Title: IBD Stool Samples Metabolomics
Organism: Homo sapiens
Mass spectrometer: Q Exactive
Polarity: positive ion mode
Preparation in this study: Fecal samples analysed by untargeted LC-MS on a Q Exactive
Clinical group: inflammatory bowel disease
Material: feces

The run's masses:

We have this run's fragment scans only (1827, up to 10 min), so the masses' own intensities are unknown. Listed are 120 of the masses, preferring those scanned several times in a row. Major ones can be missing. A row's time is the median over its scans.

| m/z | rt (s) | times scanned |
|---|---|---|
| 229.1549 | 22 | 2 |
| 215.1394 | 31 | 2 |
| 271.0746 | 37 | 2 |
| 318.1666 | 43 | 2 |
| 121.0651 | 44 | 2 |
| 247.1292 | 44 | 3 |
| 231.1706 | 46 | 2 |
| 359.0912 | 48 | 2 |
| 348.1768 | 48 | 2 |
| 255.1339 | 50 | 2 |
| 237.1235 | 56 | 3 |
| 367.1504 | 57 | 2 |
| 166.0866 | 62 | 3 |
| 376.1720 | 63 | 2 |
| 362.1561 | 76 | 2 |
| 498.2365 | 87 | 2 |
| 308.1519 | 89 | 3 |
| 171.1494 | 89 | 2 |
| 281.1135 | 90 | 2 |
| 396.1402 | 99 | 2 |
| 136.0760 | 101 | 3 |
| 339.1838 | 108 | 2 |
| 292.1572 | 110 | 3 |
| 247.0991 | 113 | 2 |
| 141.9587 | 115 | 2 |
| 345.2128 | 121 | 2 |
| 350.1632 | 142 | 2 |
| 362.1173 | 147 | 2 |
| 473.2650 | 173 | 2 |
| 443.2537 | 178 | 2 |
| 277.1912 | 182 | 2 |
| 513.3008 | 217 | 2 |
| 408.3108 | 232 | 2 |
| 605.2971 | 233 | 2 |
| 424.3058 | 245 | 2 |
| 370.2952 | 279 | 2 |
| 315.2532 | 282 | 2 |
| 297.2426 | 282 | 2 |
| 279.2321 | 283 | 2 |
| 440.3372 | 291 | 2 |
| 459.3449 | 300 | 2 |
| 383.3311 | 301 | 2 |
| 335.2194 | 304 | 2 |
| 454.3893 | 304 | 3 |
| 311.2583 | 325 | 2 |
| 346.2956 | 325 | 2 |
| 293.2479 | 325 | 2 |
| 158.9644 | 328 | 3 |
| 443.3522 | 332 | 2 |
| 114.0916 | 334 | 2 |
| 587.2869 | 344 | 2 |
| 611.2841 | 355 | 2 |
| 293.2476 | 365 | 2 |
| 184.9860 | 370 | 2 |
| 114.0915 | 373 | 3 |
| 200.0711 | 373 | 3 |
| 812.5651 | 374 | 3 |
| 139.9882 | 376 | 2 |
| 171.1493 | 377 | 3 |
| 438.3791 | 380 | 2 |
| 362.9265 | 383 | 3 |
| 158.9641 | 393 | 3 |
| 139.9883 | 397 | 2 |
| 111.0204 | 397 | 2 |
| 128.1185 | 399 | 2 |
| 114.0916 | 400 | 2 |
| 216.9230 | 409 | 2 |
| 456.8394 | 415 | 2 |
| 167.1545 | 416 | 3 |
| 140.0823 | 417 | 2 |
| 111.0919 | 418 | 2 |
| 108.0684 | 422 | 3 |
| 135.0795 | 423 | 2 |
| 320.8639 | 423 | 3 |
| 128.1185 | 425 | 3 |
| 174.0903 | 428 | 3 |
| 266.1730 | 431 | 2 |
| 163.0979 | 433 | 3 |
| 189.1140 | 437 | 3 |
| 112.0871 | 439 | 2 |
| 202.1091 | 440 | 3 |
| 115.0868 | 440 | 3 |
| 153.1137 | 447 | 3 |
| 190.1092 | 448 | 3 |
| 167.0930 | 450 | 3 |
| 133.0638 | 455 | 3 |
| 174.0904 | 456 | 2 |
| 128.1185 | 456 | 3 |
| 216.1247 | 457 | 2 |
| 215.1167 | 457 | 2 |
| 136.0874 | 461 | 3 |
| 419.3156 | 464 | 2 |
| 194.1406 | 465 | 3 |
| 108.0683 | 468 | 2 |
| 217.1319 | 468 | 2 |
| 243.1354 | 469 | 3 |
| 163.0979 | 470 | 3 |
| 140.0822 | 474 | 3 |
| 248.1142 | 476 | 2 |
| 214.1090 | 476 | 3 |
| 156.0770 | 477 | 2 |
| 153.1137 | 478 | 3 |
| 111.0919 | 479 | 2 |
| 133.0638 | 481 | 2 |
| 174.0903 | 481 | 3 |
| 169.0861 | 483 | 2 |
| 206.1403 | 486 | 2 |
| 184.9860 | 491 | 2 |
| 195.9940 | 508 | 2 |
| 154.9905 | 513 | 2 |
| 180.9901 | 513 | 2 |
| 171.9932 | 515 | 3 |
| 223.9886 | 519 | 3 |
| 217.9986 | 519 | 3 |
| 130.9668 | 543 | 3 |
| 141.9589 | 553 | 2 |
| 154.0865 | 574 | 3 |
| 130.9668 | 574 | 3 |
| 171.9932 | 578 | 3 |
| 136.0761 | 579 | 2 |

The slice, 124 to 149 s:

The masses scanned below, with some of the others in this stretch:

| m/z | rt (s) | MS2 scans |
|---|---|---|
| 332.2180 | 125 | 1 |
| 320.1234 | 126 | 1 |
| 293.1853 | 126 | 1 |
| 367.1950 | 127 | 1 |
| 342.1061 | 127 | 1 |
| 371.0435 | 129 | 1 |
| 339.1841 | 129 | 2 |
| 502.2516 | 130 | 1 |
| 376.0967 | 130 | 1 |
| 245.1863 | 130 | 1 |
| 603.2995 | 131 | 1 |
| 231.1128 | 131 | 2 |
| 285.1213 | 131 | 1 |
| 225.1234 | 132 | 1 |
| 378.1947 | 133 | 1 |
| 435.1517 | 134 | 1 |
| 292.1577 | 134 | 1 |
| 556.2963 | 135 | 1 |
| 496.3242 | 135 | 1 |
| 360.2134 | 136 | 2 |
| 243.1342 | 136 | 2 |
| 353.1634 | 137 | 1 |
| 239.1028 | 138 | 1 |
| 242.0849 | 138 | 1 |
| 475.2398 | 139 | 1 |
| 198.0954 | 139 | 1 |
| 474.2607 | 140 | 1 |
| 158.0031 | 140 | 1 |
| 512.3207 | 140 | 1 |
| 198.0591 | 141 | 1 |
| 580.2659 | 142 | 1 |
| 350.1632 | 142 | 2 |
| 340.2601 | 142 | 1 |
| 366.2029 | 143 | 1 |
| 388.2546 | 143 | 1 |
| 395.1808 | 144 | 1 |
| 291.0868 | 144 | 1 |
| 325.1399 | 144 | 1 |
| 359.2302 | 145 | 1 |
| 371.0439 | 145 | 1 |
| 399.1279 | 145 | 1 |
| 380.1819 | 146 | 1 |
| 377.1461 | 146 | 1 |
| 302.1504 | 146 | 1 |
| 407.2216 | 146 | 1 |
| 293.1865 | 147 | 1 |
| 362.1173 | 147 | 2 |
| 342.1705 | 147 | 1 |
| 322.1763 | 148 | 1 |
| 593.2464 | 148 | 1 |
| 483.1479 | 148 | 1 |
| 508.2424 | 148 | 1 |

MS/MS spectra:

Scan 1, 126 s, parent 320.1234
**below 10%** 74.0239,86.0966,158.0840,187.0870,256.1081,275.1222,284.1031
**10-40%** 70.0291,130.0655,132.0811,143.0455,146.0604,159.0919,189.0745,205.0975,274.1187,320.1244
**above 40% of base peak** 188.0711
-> [M+H]+ of C15H17N3O5; a weak lead is NC(CC(=O)NC(Cc1c[nH]c2ccccc12)C(=O)O)C(=O)O or something close to it. Estimated probability 0.52. Likely class: Carboxylic acids and derivatives.
Ranked candidates for C15H17N3O5 [M+H]+:
NC(CC(=O)NC(Cc1c[nH]c2ccccc12)C(=O)O)C(=O)O (0.40)
aspartyltryptophan, NC(CC(=O)O)C(=O)NC(Cc1c[nH]c2ccccc12)C(=O)O (0.21)
none of these (0.39)
Assigned peaks:
70.0291 C3H4NO+
74.0239 C2H4NO2+
86.0966 C5H12N+
130.0655 C9H8N+
132.0811 C9H10N+
143.0455 C5H7N2O3+
146.0604 C9H8NO+
159.0919 C10H11N2+
187.0870 C11H11N2O+
188.0711 C11H10NO2+
205.0975 C11H13N2O2+
256.1081 C14H14N3O2+ loss of CH2O2 + H2O
274.1187 C14H16N3O3+ loss of CH2O2
284.1031 C15H14N3O3+ loss of 2 H2O
320.1244 precursor

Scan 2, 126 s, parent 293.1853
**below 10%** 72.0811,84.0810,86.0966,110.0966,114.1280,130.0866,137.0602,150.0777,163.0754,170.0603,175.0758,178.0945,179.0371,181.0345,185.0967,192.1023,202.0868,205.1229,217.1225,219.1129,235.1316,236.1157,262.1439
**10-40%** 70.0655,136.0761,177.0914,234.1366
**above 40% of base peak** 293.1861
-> Tentative composition C16H25N2O3+. A better scan would help confirm this. Estimated probability 0.66.
Assigned peaks:
70.0655 C4H8N+
72.0811 C4H10N+
84.0810 C5H10N+
86.0966 C5H12N+
110.0966 C7H12N+
114.1280 C7H16N+
130.0866 C6H12NO2+
136.0761 C8H10NO+
137.0602 C8H9O2+
163.0754 C10H11O2+
175.0758 C11H11O2+
177.0914 C11H13O2+
185.0967 C13H13O+
192.1023 C11H14NO2+
205.1229 C13H17O2+ loss of C3H8N2O
217.1225 C14H17O2+ loss of C2H8N2O
219.1129 C12H15N2O2+ loss of C4H10O
234.1366 C13H18N2O2+•
262.1439 C15H20NO3+ loss of CH5N
293.1861 precursor

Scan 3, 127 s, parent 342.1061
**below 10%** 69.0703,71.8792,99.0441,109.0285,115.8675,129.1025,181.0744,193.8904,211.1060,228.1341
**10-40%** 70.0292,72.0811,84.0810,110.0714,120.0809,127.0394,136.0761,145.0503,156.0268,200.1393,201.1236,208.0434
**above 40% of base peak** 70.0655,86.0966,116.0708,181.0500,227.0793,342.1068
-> Appears at about the same time as scan 1, and together they fit one molecule, C15H17N3O5, as [M+H]+ there and [M+Na]+ here. [M+Na]+ of C15H17N3O5; a weak lead is NC(CC(=O)NC(Cc1c[nH]c2ccccc12)C(=O)O)C(=O)O or something close to it. Estimated probability 0.52. Likely class: Carboxylic acids and derivatives. Another ion of the same compound would help confirm this.
Assigned peaks:
69.0703 C5H9+
70.0292 C3H4NO+
70.0655 C4H8N+
72.0811 C4H10N+
84.0810 C5H10N+
86.0966 C5H12N+
99.0441 C5H7O2+
109.0285 C6H5O2+
110.0714 C5H8N3+
116.0708 C5H10NO2+
120.0809 C8H10N+
127.0394 C6H7O3+
129.1025 C6H13N2O+
136.0761 C8H10NO+
145.0503 C6H9O4+
156.0268 C4H7NNaO4+
181.0500 C9H9O4+
181.0744 C10H10N2Na+
227.0793 C11H12N2NaO2+
342.1068 precursor

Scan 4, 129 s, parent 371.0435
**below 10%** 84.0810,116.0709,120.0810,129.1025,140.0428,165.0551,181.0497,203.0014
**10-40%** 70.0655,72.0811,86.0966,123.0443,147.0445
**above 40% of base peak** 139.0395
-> Small ions: 139.0395 C7H7O3+, 123.0443 C7H7O2+, 116.0709 C5H10NO2+, 86.0966 C5H12N+, 84.0810 C5H10N+, 72.0811 C4H10N+, 70.0655 C4H8N+. Often a marker: 86.0966 (leucine or isoleucine immonium), 70.0655 (proline immonium); isomers are possible. Ranked ion formulas (unconfirmed): C18H12ClN2O5+, score 0.09. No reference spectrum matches.

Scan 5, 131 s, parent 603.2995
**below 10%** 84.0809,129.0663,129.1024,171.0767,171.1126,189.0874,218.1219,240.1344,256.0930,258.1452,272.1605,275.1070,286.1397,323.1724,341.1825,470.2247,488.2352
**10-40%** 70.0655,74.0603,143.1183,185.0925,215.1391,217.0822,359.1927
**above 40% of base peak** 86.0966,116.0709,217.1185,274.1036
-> Small ions: 171.0767 C7H11N2O3+, 143.1183 C7H15N2O+, 129.1024 C6H13N2O+, 129.0663 C5H9N2O2+, 116.0709 C5H10NO2+, 86.0966 C5H12N+, 84.0809 C5H10N+, 74.0603 C3H8NO+, 70.0655 C4H8N+. Often a marker: 86.0966 (leucine or isoleucine immonium), 70.0655 (proline immonium); isomers are possible. Ranked ion formulas (unconfirmed): C25H43N6O11+, score 0.30. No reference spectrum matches.

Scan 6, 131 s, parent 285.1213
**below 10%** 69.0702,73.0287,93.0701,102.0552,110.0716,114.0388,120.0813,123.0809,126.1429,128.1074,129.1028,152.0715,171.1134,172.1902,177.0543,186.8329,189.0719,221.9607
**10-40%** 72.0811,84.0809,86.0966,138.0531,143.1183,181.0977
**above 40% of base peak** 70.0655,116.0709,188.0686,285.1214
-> C14H18N2NaO3+; most likely C14H18N2O3 as [M+Na]+. No structure assigned. Estimated probability 0.70. Likely class: Carboxylic acids and derivatives.
Ranked candidates for C14H18N2O3 [M+Na]+:
Prolylyphenylalanine, O=C(O)C(Cc1ccccc1)NC(=O)C1CCCN1 (0.20)
none of these (0.80)
Assigned peaks:
69.0702 C5H9+
70.0655 C4H8N+
72.0811 C4H10N+
73.0287 C3H5O2+
84.0809 C5H10N+
86.0966 C5H12N+
93.0701 C7H9+
102.0552 C4H8NO2+
116.0709 C5H10NO2+
120.0813 C8H10N+
123.0809 C8H11O+
128.1074 C7H14NO+
129.1028 C6H13N2O+
138.0531 C5H9NNaO2+
143.1183 C7H15N2O+
152.0715 C8H10NO2+
171.1134 C8H15N2O2+
177.0543 C10H9O3+
181.0977 C9H13N2O2+
188.0686 C9H11NNaO2+ loss of C5H7NO
285.1214 precursor

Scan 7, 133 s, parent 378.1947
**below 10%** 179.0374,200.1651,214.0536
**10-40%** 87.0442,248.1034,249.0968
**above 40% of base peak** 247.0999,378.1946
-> Tentatively CCN(CCCC(C)Nc1ccnc2cc(Cl)ccc12)CCOC(C)=O (C20H28ClN3O2, [M+H]+). Estimated probability 0.69. Likely class: Quinolines and derivatives.
Ranked candidates for C20H28ClN3O2 [M+H]+:
CCN(CCCC(C)Nc1ccnc2cc(Cl)ccc12)CCOC(C)=O (0.69)
none of these (0.31)
Assigned peaks:
87.0442 C4H7O2+
179.0374 C9H8ClN2+
200.1651 C11H22NO2+
247.0999 C14H16ClN2+
378.1946 precursor

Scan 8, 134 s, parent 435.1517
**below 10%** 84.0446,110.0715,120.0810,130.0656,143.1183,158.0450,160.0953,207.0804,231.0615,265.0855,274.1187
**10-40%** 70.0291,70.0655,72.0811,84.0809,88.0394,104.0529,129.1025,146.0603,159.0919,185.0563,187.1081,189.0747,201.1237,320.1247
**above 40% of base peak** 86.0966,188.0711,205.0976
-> Likely NC(CC(=O)O)C(=O)NC(CC(=O)O)C(=O)NC(Cc1c[nH]c2ccccc12)C(=O)O or a close isomer (C19H22N4O8, [M+H]+). Estimated probability 0.70.
Assigned peaks:
70.0291 C3H4NO+
70.0655 C4H8N+
72.0811 C4H10N+
84.0446 C4H6NO+
84.0809 C5H10N+
86.0966 C5H12N+
88.0394 C3H6NO2+
110.0715 C5H8N3+
120.0810 C8H10N+
129.1025 C6H13N2O+
130.0656 C9H8N+
143.1183 C7H15N2O+
146.0603 C9H8NO+
158.0450 C6H8NO4+
159.0919 C10H11N2+
185.0563 C7H9N2O4+
187.1081 C8H15N2O3+
188.0711 C11H10NO2+
201.1237 C9H17N2O3+
205.0976 C11H13N2O2+
207.0804 C15H11O+
231.0615 C8H11N2O6+
265.0855 C17H13O3+
274.1187 C14H16N3O3+
320.1247 C15H18N3O5+

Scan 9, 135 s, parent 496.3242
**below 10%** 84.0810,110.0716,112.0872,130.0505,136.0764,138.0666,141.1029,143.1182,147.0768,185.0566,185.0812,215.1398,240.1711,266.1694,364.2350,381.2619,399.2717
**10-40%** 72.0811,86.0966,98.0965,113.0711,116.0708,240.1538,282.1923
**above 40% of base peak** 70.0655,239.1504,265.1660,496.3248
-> Small ions: 147.0768 C5H11N2O3+, 143.1182 C7H15N2O+, 141.1029 C7H13N2O+, 138.0666 C6H8N3O+, 116.0708 C5H10NO2+, 113.0711 C5H9N2O+, 112.0872 C5H10N3+, 110.0716 C5H8N3+, 98.0965 C6H12N+, 86.0966 C5H12N+, 84.0810 C5H10N+, 72.0811 C4H10N+, 70.0655 C4H8N+. Often a marker: 86.0966 (leucine or isoleucine immonium), 70.0655 (proline immonium); isomers are possible. Formula: undetermined. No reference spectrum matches.

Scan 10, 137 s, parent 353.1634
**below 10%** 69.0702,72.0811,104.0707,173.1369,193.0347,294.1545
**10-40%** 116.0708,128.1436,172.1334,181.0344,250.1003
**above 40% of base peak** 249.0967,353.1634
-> Small ions: 172.1334 C9H18NO2+, 128.1436 C8H18N+, 116.0708 C5H10NO2+, 72.0811 C4H10N+, 69.0702 C5H9+. Formula: undetermined. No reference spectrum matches.

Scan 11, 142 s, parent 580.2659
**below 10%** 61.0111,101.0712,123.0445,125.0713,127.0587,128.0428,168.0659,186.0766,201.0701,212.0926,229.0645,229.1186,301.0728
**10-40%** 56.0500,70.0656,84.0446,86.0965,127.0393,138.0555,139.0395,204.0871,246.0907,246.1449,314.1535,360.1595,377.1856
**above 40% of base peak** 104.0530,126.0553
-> Neutral losses: C8H13NO5 to 377.1856. Small ions: 168.0659 C8H10NO3+, 139.0395 C7H7O3+, 138.0555 C7H8NO2+, 127.0393 C6H7O3+, 126.0553 C6H8NO2+, 125.0713 C6H9N2O+, 123.0445 C7H7O2+, 101.0712 C4H9N2O+, 86.0965 C5H12N+, 84.0446 C4H6NO+, 70.0656 C4H8N+, 56.0500 C3H6N+. Often a marker: 86.0965 (leucine or isoleucine immonium), 84.0446 (glutamate or glutamine fragment); isomers are possible. Ranked ion formulas (unconfirmed): C32H42N3O3S2+, score 0.08. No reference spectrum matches.

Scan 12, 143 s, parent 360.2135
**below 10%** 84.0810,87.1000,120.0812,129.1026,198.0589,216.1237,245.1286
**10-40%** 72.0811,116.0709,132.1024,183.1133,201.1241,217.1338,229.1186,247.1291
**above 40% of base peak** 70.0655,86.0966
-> C16H30N3O6+; most likely C16H29N3O6 as [M+H]+. No structure assigned. Estimated probability 0.96.
Ranked candidates for C16H29N3O6 [M+H]+:
Ile-Asp-Ile, CCC(C)C(N)C(=O)NC(CC(=O)O)C(=O)NC(C(=O)O)C(C)CC (0.13)
Leu-Asp-Ile, CCC(C)C(NC(=O)C(CC(=O)O)NC(=O)C(N)CC(C)C)C(=O)O (0.08)
Ile-Asp-Leu, CCC(C)C(N)C(=O)NC(CC(=O)O)C(=O)NC(CC(C)C)C(=O)O (0.06)
Leu-Asp-Leu, CC(C)CC(N)C(=O)NC(CC(=O)O)C(=O)NC(CC(C)C)C(=O)O (0.06)
none of these (0.67)
Assigned peaks:
70.0655 C4H8N+
72.0811 C4H10N+
84.0810 C5H10N+
86.0966 C5H12N+
116.0709 C5H10NO2+
120.0812 C8H10N+
129.1026 C6H13N2O+
132.1024 C6H14NO2+
183.1133 C9H15N2O2+
201.1241 C9H17N2O3+
216.1237 C10H18NO4+
217.1338 C13H17N2O+
229.1186 C10H17N2O4+
245.1286 C14H17N2O2+
247.1291 C10H19N2O5+

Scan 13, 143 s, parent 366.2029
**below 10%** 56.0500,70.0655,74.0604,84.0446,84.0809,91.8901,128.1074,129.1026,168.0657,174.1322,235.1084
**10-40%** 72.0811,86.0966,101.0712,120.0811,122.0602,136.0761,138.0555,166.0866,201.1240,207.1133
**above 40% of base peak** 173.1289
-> [M+H]+ of C18H27N3O5; a weak lead is Thr-Val-Phe, CC(C)C(NC(=O)C(N)C(C)O)C(=O)NC(Cc1ccccc1)C(=O)O or something close to it. Estimated probability 0.58. Likely class: Polypeptides.
Assigned peaks:
56.0500 C3H6N+
70.0655 C4H8N+
72.0811 C4H10N+
74.0604 C3H8NO+
84.0446 C4H6NO+
84.0809 C5H10N+
86.0966 C5H12N+
101.0712 C4H9N2O+
120.0811 C8H10N+
122.0602 C7H8NO+
128.1074 C7H14NO+
129.1026 C6H13N2O+
136.0761 C8H10NO+
138.0555 C7H8NO2+
166.0866 C9H12NO2+
168.0657 C8H10NO3+
173.1289 C8H17N2O2+
201.1240 C9H17N2O3+
207.1133 C11H15N2O2+
235.1084 C12H15N2O3+

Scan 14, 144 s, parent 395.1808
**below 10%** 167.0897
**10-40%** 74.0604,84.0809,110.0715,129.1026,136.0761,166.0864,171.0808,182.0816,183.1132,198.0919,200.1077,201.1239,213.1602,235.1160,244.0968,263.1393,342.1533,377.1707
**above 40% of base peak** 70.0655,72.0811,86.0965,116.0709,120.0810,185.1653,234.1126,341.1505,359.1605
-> C19H27N2O7+; most likely C19H26N2O7 as [M+H]+. No structure assigned. Estimated probability 0.88. Likely class: Carboxylic acids and derivatives.
Assigned peaks:
70.0655 C4H8N+
72.0811 C4H10N+
74.0604 C3H8NO+
84.0809 C5H10N+
86.0965 C5H12N+
116.0709 C5H10NO2+
120.0810 C8H10N+
129.1026 C6H13N2O+
136.0761 C8H10NO+
166.0864 C9H12NO2+
171.0808 C12H11O+
182.0816 C9H12NO3+
183.1132 C9H15N2O2+
185.1653 C10H21N2O+
198.0919 C13H12NO+
200.1077 C13H14NO+
201.1239 C9H17N2O3+
213.1602 C11H21N2O2+
234.1126 C13H16NO3+
244.0968 C14H14NO3+
263.1393 C14H19N2O3+
341.1505 C19H21N2O4+ loss of 3 H2O
359.1605 C19H23N2O5+ loss of 2 H2O
377.1707 C19H25N2O6+ loss of H2O

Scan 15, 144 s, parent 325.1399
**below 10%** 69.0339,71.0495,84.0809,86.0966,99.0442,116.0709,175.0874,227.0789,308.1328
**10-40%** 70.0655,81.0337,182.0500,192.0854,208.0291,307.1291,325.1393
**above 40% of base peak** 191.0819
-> [M+H]+ of C15H20N2O6, probably Quinoxalinedione + 2Methyl +, Cc1cc2[nH]c(=O)c(=O)n(CC(O)C(O)C(O)CO)c2cc1C. Estimated probability 0.80. Likely class: Diazanaphthalenes.
Ranked candidates for C15H20N2O6 [M+H]+:
Quinoxalinedione + 2Methyl +, Cc1cc2[nH]c(=O)c(=O)n(CC(O)C(O)C(O)CO)c2cc1C (0.80)
none of these (0.20)
Assigned peaks:
69.0339 C4H5O+
70.0655 C4H8N+
71.0495 C4H7O+
81.0337 C5H5O+
84.0809 C5H10N+
86.0966 C5H12N+
99.0442 C5H7O2+
116.0709 C5H10NO2+
175.0874 C10H11N2O+
191.0819 C10H11N2O2+ (*n1c(=O)c(=O)[nH]c2cc(C)c(C)cc21)
307.1291 C15H19N2O5+ loss of H2O
325.1393 precursor

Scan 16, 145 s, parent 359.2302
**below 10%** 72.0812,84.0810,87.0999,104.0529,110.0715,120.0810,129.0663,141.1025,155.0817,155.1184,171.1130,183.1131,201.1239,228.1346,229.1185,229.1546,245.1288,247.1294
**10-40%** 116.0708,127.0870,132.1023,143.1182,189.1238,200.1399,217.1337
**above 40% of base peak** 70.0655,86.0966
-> [M+H]+ of C16H30N4O5; a weak lead is Asn-Leu-Ile, CCC(C)C(NC(=O)C(CC(C)C)NC(=O)C(N)CC(N)=O)C(=O)O or something close to it. Estimated probability 0.51. Likely class: Polypeptides.
Assigned peaks:
70.0655 C4H8N+
72.0812 C4H10N+
84.0810 C5H10N+
86.0966 C5H12N+
110.0715 C5H8N3+
116.0708 C5H10NO2+
120.0810 C8H10N+
127.0870 C6H11N2O+
129.0663 C5H9N2O2+
132.1023 C6H14NO2+
141.1025 C7H13N2O+
143.1182 C7H15N2O+
155.0817 C7H11N2O2+
155.1184 C8H15N2O+
171.1130 C8H15N2O2+
183.1131 C9H15N2O2+
189.1238 C8H17N2O3+
200.1399 C9H18N3O2+
201.1239 C9H17N2O3+
217.1337 C13H17N2O+
228.1346 C10H18N3O3+
229.1185 C10H17N2O4+
229.1546 C11H21N2O3+
245.1288 C14H17N2O2+
247.1294 C10H19N2O5+

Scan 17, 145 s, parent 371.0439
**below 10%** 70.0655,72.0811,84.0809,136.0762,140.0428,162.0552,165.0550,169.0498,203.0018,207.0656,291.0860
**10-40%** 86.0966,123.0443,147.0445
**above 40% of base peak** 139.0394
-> Small ions: 139.0394 C7H7O3+, 136.0762 C8H10NO+, 123.0443 C7H7O2+, 86.0966 C5H12N+, 72.0811 C4H10N+, 70.0655 C4H8N+. Formula: undetermined. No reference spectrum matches.

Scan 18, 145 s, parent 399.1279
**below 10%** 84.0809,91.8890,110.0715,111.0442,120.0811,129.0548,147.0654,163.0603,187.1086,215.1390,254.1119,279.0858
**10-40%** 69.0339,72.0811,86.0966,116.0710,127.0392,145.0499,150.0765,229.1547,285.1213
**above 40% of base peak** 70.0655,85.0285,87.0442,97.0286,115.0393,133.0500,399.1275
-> Likely Riboflavin, Cc1cc2nc3c(=O)[nH]c(=O)nc-3n(CC(O)C(O)C(O)CO)c2cc1C or a close isomer (C17H20N4O6, [M+Na]+). Another ion of the same compound would help confirm this. Estimated probability 0.75.
Assigned peaks:
69.0339 C4H5O+
70.0655 C4H8N+
72.0811 C4H10N+
84.0809 C5H10N+
85.0285 C4H5O2+
86.0966 C5H12N+
87.0442 C4H7O2+
97.0286 C5H5O2+
110.0715 C5H8N3+
111.0442 C6H7O2+
115.0393 C5H7O3+
116.0710 C5H10NO2+
120.0811 C8H10N+
127.0392 C6H7O3+
129.0548 C6H9O3+
133.0500 C5H9O4+
145.0499 C6H9O4+
150.0765 C5H12NO4+
187.1086 C8H15N2O3+
285.1213 C14H18N2NaO3+
399.1275 precursor

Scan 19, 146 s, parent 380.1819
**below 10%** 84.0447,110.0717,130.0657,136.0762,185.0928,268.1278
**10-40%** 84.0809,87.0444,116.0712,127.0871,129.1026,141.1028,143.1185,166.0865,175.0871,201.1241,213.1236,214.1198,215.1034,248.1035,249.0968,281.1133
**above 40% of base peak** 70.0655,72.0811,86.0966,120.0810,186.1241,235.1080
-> [M+H]+ of C18H25N3O6; a weak lead is Asp-Val-Phe, CC(C)C(NC(=O)C(N)CC(=O)O)C(=O)NC(Cc1ccccc1)C(=O)O or something close to it. Estimated probability 0.52. Likely class: Polypeptides.
Assigned peaks:
70.0655 C4H8N+
72.0811 C4H10N+
84.0447 C4H6NO+
84.0809 C5H10N+
86.0966 C5H12N+
87.0444 C4H7O2+
110.0717 C5H8N3+
116.0712 C5H10NO2+
120.0810 C8H10N+
127.0871 C6H11N2O+
129.1026 C6H13N2O+
130.0657 C9H8N+
136.0762 C8H10NO+
141.1028 C7H13N2O+
143.1185 C7H15N2O+
166.0865 C9H12NO2+
175.0871 C10H11N2O+
185.0928 C8H13N2O3+
186.1241 C8H16N3O2+
201.1241 C9H17N2O3+
213.1236 C10H17N2O3+
214.1198 C9H16N3O3+
215.1034 C9H15N2O4+
235.1080 C12H15N2O3+
248.1035 C12H14N3O3+
281.1133 C13H17N2O5+ loss of C5H9NO

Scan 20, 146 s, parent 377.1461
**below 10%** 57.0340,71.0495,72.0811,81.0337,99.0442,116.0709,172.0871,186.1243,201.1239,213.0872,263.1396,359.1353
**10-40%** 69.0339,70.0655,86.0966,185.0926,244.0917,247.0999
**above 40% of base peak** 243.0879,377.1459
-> Elutes with scan 18, and the two masses fit one molecule, C17H20N4O6, as [M+Na]+ there and [M+H]+ here. [M+H]+ of C17H20N4O6, probably Riboflavin, Cc1cc2nc3c(=O)[nH]c(=O)nc-3n(CC(O)C(O)C(O)CO)c2cc1C. Estimated probability 0.79. Likely class: Pteridines and derivatives.
Ranked candidates for C17H20N4O6 [M+H]+:
Riboflavin, Cc1cc2nc3c(=O)[nH]c(=O)nc-3n(CC(O)C(O)C(O)CO)c2cc1C (0.79)
Cc1cc2nc3[nH]c(=O)n(CC(O)C(O)C(O)CO)c(=O)c3nc2cc1C (0.06)
Cc1cccc2c1nc1c(=O)n(C)c(=O)nc-1n2CC(O)C(O)C(O)CO (0.05)
Cc1cc2nc(-c3nnco3)c(=O)n(CC(O)C(O)C(O)CO)c2cc1C (0.05)
none of these (0.05)
Assigned peaks:
57.0340 C3H5O+
69.0339 C4H5O+
70.0655 C4H8N+
71.0495 C4H7O+
72.0811 C4H10N+
81.0337 C5H5O+
86.0966 C5H12N+
99.0442 C5H7O2+
116.0709 C5H10NO2+
172.0871 C10H10N3+
185.0926 C8H13N2O3+
186.1243 C8H16N3O2+
201.1239 C9H17N2O3+
213.0872 C9H13N2O4+
243.0879 C12H11N4O2+ (*n1c2nc(=O)[nH]c(=O)c-2nc2cc(C)c(C)cc21)
263.1396 C14H19N2O3+
359.1353 C17H19N4O5+ loss of H2O
377.1459 precursor

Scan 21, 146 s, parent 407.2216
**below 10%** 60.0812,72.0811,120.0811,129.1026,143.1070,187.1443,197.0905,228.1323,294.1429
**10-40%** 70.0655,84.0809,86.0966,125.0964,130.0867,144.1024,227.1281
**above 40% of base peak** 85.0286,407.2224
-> C18H35N2O6S+; most likely C18H34N2O6S as [M+H]+. No structure assigned. Estimated probability 0.87.
Ranked candidates for C18H34N2O6S [M+H]+:
CCCCCC(CC(=O)OC(CC(=O)[O-])C[N+](C)(C)C)SCC(N)C(=O)O (in silico) (0.19)
none of these (0.81)
Assigned peaks:
60.0812 C3H10N+
70.0655 C4H8N+
72.0811 C4H10N+
84.0809 C5H10N+
85.0286 C4H5O2+
86.0966 C5H12N+
120.0811 C8H10N+
125.0964 C8H13O+
129.1026 C6H13N2O+
130.0867 C6H12NO2+
143.1070 C8H15O2+
144.1024 C7H14NO2+
187.1443 C9H19N2O2+
227.1281 C12H19O4+
407.2224 precursor

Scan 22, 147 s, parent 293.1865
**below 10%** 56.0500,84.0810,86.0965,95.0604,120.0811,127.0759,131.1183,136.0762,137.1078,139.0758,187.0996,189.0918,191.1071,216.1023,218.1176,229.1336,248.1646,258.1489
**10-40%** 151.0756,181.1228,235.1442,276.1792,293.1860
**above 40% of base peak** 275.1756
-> C16H25N2O3+; most likely C16H24N2O3 as [M+H]+. No structure assigned. A better scan would help confirm this. Estimated probability 0.73.
Ranked candidates for C16H24N2O3 [M+H]+:
CC(=O)NCCCCCNC(=O)CCc1ccccc1O (in silico) (0.10)
none of these (0.90)
Assigned peaks:
56.0500 C3H6N+
84.0810 C5H10N+
86.0965 C5H12N+
95.0604 C5H7N2+
120.0811 C8H10N+
127.0759 C7H11O2+
131.1183 C6H15N2O+
136.0762 C8H10NO+
137.1078 C8H13N2+
139.0758 C8H11O2+
151.0756 C9H11O2+
181.1228 C11H17O2+
189.0918 C12H13O2+
191.1071 C12H15O2+
216.1023 C13H14NO2+
218.1176 C13H16NO2+ loss of C3H9NO
229.1336 C14H17N2O+
235.1442 C13H19N2O2+ loss of C3H6O
248.1646 C15H22NO2+ loss of CH3NO
258.1489 C16H20NO2+ loss of H2O + NH3
275.1756 C16H23N2O2+ loss of H2O
293.1860 precursor

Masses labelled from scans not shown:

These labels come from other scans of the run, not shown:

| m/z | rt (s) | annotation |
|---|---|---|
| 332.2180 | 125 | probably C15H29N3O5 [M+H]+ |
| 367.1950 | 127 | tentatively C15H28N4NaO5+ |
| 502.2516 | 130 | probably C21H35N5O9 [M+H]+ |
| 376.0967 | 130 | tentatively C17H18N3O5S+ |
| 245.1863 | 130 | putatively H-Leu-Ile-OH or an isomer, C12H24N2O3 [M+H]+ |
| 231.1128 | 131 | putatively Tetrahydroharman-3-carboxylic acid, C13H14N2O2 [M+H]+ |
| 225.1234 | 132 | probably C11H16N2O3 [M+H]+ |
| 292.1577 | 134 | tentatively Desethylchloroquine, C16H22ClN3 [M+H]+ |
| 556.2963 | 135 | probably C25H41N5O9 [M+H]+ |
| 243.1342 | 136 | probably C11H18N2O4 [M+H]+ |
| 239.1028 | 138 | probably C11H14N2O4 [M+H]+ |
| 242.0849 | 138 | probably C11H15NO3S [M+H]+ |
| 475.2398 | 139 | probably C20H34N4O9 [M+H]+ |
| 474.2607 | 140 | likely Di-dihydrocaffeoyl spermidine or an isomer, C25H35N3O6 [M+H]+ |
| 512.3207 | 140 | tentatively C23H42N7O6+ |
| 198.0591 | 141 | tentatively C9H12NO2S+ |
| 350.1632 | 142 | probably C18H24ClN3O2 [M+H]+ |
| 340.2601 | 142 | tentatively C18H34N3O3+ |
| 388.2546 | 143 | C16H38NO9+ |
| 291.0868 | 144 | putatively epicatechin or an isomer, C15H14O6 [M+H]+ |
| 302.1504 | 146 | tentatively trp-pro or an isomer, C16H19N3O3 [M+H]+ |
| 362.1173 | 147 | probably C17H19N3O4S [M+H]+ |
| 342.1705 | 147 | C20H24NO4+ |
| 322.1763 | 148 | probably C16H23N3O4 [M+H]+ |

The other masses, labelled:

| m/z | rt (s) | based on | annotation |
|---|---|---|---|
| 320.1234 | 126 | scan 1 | tentatively NC(CC(=O)NC(Cc1c[nH]c2ccccc12)C(=O)O)C(=O)O or an isomer, C15H17N3O5 [M+H]+ |
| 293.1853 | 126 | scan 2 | tentatively C16H25N2O3+ |
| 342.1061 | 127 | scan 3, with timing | probably [M+Na]+ of the molecule that gives 320.1234 (tentatively NC(CC(=O)NC(Cc1c[nH]c2ccccc12)C(=O)O)C(=O)O or an isomer) |
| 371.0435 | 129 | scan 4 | unlabelled |
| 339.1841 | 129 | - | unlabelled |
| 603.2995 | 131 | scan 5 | unlabelled |
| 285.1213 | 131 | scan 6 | probably C14H18N2O3 [M+Na]+ |
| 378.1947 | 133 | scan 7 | tentatively CCN(CCCC(C)Nc1ccnc2cc(Cl)ccc12)CCOC(C)=O, C20H28ClN3O2 [M+H]+ |
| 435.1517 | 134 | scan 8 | likely NC(CC(=O)O)C(=O)NC(CC(=O)O)C(=O)NC(Cc1c[nH]c2ccccc12)C(=O)O or an isomer, C19H22N4O8 [M+H]+ |
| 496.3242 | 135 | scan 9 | unlabelled |
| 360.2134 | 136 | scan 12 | probably C16H29N3O6 [M+H]+ |
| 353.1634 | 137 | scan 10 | unlabelled |
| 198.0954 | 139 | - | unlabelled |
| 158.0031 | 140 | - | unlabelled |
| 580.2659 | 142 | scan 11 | unlabelled |
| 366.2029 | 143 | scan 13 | tentatively Thr-Val-Phe or an isomer, C18H27N3O5 [M+H]+ |
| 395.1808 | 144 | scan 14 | probably C19H26N2O7 [M+H]+ |
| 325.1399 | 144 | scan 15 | likely Quinoxalinedione + 2Methyl +, C15H20N2O6 [M+H]+ |
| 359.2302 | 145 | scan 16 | tentatively Asn-Leu-Ile or an isomer, C16H30N4O5 [M+H]+ |
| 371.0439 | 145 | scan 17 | unlabelled |
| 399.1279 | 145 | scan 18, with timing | probably [M+Na]+ of the molecule that gives 377.1461 (likely Riboflavin) |
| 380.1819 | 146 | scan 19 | tentatively Asp-Val-Phe or an isomer, C18H25N3O6 [M+H]+ |
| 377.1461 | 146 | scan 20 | likely Riboflavin, C17H20N4O6 [M+H]+ |
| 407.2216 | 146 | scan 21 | probably C18H34N2O6S [M+H]+ |
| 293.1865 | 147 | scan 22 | probably C16H24N2O3 [M+H]+ |
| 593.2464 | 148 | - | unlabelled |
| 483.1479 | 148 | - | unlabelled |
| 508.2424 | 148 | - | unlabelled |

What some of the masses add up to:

- At 126 s, 2 masses probably come from one molecule, tentatively NC(CC(=O)NC(Cc1c[nH]c2ccccc12)C(=O)O)C(=O)O or an isomer (C15H17N3O5): 320.1234 [M+H]+ and 342.1061 [M+Na]+.
- At 146 s, 2 masses probably come from one molecule, likely Riboflavin (C17H20N4O6): 377.1461 [M+H]+ and 399.1279 [M+Na]+.